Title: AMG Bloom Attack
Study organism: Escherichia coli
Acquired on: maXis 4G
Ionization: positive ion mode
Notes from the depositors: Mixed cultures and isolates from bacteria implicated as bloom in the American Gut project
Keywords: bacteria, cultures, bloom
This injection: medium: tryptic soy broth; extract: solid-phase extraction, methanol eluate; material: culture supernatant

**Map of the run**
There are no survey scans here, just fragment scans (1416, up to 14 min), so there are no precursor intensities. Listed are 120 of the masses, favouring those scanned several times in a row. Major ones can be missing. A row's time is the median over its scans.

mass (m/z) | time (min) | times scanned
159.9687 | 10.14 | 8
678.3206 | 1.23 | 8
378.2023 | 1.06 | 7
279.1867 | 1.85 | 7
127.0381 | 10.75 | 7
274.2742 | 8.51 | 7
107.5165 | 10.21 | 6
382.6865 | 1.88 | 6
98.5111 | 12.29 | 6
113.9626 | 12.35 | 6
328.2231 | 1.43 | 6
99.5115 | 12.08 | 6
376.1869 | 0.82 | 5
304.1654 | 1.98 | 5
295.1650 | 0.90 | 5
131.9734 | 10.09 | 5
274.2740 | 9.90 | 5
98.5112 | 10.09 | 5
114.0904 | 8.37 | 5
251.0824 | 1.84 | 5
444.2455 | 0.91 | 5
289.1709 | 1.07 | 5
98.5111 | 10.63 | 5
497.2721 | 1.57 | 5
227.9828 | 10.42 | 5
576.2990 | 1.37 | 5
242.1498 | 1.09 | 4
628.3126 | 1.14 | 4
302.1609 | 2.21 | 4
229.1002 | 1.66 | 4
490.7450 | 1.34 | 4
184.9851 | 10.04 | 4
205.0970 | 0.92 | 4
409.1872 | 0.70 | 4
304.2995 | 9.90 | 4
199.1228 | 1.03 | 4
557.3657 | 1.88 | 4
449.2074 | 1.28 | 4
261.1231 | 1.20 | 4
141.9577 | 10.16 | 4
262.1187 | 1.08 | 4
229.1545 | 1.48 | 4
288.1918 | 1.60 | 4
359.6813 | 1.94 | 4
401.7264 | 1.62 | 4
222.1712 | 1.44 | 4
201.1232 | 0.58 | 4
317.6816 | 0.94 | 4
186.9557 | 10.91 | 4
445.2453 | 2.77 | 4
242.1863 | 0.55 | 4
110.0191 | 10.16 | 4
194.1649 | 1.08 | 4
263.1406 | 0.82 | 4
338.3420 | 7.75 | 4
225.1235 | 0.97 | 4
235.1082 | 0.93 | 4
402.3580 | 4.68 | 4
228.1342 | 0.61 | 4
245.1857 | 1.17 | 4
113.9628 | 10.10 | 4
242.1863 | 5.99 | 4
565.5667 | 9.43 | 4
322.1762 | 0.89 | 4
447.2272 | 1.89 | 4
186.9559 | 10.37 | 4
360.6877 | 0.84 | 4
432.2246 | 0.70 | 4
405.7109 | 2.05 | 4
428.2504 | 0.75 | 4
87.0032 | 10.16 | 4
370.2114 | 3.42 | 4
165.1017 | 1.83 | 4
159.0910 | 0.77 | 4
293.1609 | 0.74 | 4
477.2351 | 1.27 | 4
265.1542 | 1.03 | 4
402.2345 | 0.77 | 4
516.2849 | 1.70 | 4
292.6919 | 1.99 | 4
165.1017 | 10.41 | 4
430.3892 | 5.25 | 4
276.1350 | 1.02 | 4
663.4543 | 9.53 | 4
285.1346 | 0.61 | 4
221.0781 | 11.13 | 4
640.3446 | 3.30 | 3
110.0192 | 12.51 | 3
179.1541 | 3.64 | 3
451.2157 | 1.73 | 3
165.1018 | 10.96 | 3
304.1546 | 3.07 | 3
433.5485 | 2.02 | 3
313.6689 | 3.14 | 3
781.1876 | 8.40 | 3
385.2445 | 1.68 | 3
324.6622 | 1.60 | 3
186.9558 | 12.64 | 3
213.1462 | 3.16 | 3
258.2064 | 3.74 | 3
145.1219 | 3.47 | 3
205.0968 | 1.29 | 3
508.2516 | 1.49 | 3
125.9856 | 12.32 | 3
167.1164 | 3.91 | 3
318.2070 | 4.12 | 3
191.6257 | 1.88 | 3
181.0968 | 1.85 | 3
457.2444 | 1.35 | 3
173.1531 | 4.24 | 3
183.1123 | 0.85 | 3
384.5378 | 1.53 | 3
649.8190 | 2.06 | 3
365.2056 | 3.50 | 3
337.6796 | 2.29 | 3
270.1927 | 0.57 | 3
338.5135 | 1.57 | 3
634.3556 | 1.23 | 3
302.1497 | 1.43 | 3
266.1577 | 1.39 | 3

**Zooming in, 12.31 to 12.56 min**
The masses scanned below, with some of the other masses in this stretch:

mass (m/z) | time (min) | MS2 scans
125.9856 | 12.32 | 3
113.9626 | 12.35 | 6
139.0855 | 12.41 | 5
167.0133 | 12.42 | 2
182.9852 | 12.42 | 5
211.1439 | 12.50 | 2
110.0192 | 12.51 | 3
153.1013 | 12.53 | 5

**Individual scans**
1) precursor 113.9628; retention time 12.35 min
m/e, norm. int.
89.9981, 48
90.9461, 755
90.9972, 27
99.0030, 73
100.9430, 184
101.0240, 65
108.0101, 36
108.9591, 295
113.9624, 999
Reads as inorganic or metal-containing ion.

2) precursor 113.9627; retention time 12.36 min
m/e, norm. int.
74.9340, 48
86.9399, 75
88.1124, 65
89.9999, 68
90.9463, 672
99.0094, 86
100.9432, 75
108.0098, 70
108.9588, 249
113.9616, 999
Reads as inorganic or metal-containing ion.

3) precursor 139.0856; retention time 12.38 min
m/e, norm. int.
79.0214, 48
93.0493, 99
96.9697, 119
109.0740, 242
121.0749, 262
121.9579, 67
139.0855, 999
Ion C7H11N2O+, likely [M+H]+ of C7H10N2O; structure open. A better scan would help confirm this.
Fragment ions: 109.0740: C6H9N2+ (CH2O lost); 121.0749: C7H9N2+ (H2O lost); 139.0855: C7H11N2O+ (precursor)
Candidates for C7H10N2O [M+H]+, with the chance of each: 2-(3-methylpyrazin-2-yl)ethanol, Cc1nccnc1CCO: 0.11; 2-(2-methylpyrimidin-4-yl)ethanol, Cc1nccc(CCO)n1: 0.05; 2-(2-methylidene-1H-pyrazin-3-yl)ethanol, C=C1NC=CN=C1CCO: 0.04; 2-(3-amino-4-pyridinyl)ethanol, Nc1cnccc1CCO: 0.03; something else: 0.77

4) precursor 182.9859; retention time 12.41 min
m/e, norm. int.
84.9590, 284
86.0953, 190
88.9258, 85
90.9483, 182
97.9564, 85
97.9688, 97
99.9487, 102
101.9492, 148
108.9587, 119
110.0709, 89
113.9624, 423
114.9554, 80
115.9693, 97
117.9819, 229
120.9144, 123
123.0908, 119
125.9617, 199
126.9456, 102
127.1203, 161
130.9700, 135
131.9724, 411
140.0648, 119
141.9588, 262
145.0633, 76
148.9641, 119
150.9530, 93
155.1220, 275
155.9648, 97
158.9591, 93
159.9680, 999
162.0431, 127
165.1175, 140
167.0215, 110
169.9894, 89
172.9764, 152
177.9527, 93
Reads as inorganic or metal-containing ion. A better scan would help confirm this.

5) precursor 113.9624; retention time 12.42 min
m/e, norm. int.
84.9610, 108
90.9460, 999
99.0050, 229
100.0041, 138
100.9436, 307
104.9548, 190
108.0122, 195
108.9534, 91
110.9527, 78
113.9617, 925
Reads as inorganic or metal-containing ion.

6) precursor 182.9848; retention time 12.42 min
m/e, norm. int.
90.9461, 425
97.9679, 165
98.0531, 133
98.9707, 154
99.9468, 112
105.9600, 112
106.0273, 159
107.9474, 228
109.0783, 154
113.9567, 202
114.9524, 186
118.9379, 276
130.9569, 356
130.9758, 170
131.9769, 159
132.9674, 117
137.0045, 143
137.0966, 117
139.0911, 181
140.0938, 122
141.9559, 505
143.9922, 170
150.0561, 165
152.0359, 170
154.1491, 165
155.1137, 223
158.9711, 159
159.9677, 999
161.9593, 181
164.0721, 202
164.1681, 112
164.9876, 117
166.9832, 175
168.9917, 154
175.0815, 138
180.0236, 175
Reads as inorganic or metal-containing ion. A better scan would help confirm this.

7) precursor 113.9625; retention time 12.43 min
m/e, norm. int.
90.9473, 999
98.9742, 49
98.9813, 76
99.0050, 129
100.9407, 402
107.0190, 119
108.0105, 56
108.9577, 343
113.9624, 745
Reads as iron adduct ion (FeC2H4NO+). A better scan would help confirm this.

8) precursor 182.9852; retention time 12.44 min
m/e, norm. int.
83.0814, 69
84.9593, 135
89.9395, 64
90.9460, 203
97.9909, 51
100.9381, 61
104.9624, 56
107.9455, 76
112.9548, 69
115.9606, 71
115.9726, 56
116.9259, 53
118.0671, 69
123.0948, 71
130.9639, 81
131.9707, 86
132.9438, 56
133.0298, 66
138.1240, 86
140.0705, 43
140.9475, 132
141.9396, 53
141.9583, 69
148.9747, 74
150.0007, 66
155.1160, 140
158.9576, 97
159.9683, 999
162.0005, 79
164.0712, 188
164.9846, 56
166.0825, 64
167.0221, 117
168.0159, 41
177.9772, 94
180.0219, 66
Reads as inorganic or metal-containing ion. A better scan would help confirm this.

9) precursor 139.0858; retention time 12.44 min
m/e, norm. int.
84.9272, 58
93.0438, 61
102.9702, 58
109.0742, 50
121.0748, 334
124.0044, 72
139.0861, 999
Ion formula probably C7H11N2O+.
Fragment ions: 93.0438: C5H5N2+ (C2H6O lost); 109.0742: C6H9N2+ (CH2O lost); 121.0748: C7H9N2+ (H2O lost); 139.0861: C7H11N2O+ (precursor)
Candidates for C7H10N2O [M+H]+, with the chance of each: 3-(2-methyl-1H-imidazol-5-yl)prop-2-en-1-ol, Cc1ncc(C=CCO)[nH]1: 0.20; [1-(1H-imidazol-2-yl)cyclopropyl]methanol, OCC1(c2ncc[nH]2)CC1: 0.11; (3-prop-2-enyl-1H-pyrazol-5-yl)methanol, C=CCc1cc(CO)[nH]n1: 0.05; 1-pyridazin-3-ylpropan-1-ol, CCC(O)c1cccnn1: 0.03; something else: 0.61

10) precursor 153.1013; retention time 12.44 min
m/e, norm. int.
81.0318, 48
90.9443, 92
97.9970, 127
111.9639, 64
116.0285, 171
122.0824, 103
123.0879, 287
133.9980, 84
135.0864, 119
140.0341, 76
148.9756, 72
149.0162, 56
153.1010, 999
The ion is C8H13N2O+. A better scan would help confirm this.

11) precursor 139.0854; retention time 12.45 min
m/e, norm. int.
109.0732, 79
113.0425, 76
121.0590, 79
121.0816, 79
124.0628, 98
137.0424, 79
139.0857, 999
Ion formula probably C7H11N2O+. A better scan would help confirm this.

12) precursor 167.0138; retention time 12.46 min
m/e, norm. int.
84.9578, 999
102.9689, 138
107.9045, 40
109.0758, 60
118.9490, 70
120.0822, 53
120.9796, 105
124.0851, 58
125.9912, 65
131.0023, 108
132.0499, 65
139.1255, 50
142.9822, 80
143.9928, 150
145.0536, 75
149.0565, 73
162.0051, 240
Reads as inorganic or metal-containing ion.

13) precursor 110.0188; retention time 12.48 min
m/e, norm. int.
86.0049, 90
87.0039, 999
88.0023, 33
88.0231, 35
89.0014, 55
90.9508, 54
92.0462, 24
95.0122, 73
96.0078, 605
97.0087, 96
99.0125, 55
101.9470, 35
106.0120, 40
Reads as inorganic or metal-containing ion.

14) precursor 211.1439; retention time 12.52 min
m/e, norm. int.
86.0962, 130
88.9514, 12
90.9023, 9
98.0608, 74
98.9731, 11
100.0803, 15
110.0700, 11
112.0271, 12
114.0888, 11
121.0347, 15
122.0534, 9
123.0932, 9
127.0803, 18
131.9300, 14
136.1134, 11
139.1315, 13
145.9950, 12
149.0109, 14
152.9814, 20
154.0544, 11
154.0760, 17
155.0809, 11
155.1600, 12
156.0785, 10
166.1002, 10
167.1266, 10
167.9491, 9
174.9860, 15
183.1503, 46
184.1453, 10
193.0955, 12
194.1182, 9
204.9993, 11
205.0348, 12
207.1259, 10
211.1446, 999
Ion formula probably C11H19N2O2+. Likely class: Carboxylic acids and derivatives.
Fragment ions: 86.0962: C5H12N+; 98.0608: C5H8NO+; 155.0809: C7H11N2O2+ (C4H8 lost); 194.1182: C11H16NO2+ (NH3 lost); 211.1446: C11H19N2O2+ (precursor)

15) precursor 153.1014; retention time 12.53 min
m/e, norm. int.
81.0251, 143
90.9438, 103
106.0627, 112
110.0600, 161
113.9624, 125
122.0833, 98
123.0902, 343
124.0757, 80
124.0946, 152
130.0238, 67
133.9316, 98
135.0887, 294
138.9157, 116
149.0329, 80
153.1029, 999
Ion formula probably C8H13N2O+. A better scan would help confirm this.

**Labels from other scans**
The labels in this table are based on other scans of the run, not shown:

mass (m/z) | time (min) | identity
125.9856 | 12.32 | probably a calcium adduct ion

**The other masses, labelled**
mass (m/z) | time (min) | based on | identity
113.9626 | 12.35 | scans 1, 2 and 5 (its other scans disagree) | probably an inorganic or metal-containing ion
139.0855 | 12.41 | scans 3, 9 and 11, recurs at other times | probably C7H10N2O [M+H]+ (perhaps background, or a peak's tail)
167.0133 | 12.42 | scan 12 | probably an inorganic or metal-containing ion
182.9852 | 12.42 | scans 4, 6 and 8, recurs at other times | probably an inorganic or metal-containing ion (perhaps background, or a peak's tail)
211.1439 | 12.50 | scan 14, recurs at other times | tentatively C11H19N2O2+ (perhaps background, or a peak's tail)
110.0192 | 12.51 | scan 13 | probably an inorganic or metal-containing ion
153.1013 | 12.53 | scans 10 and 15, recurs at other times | probably C8H13N2O+ (perhaps background, or a peak's tail)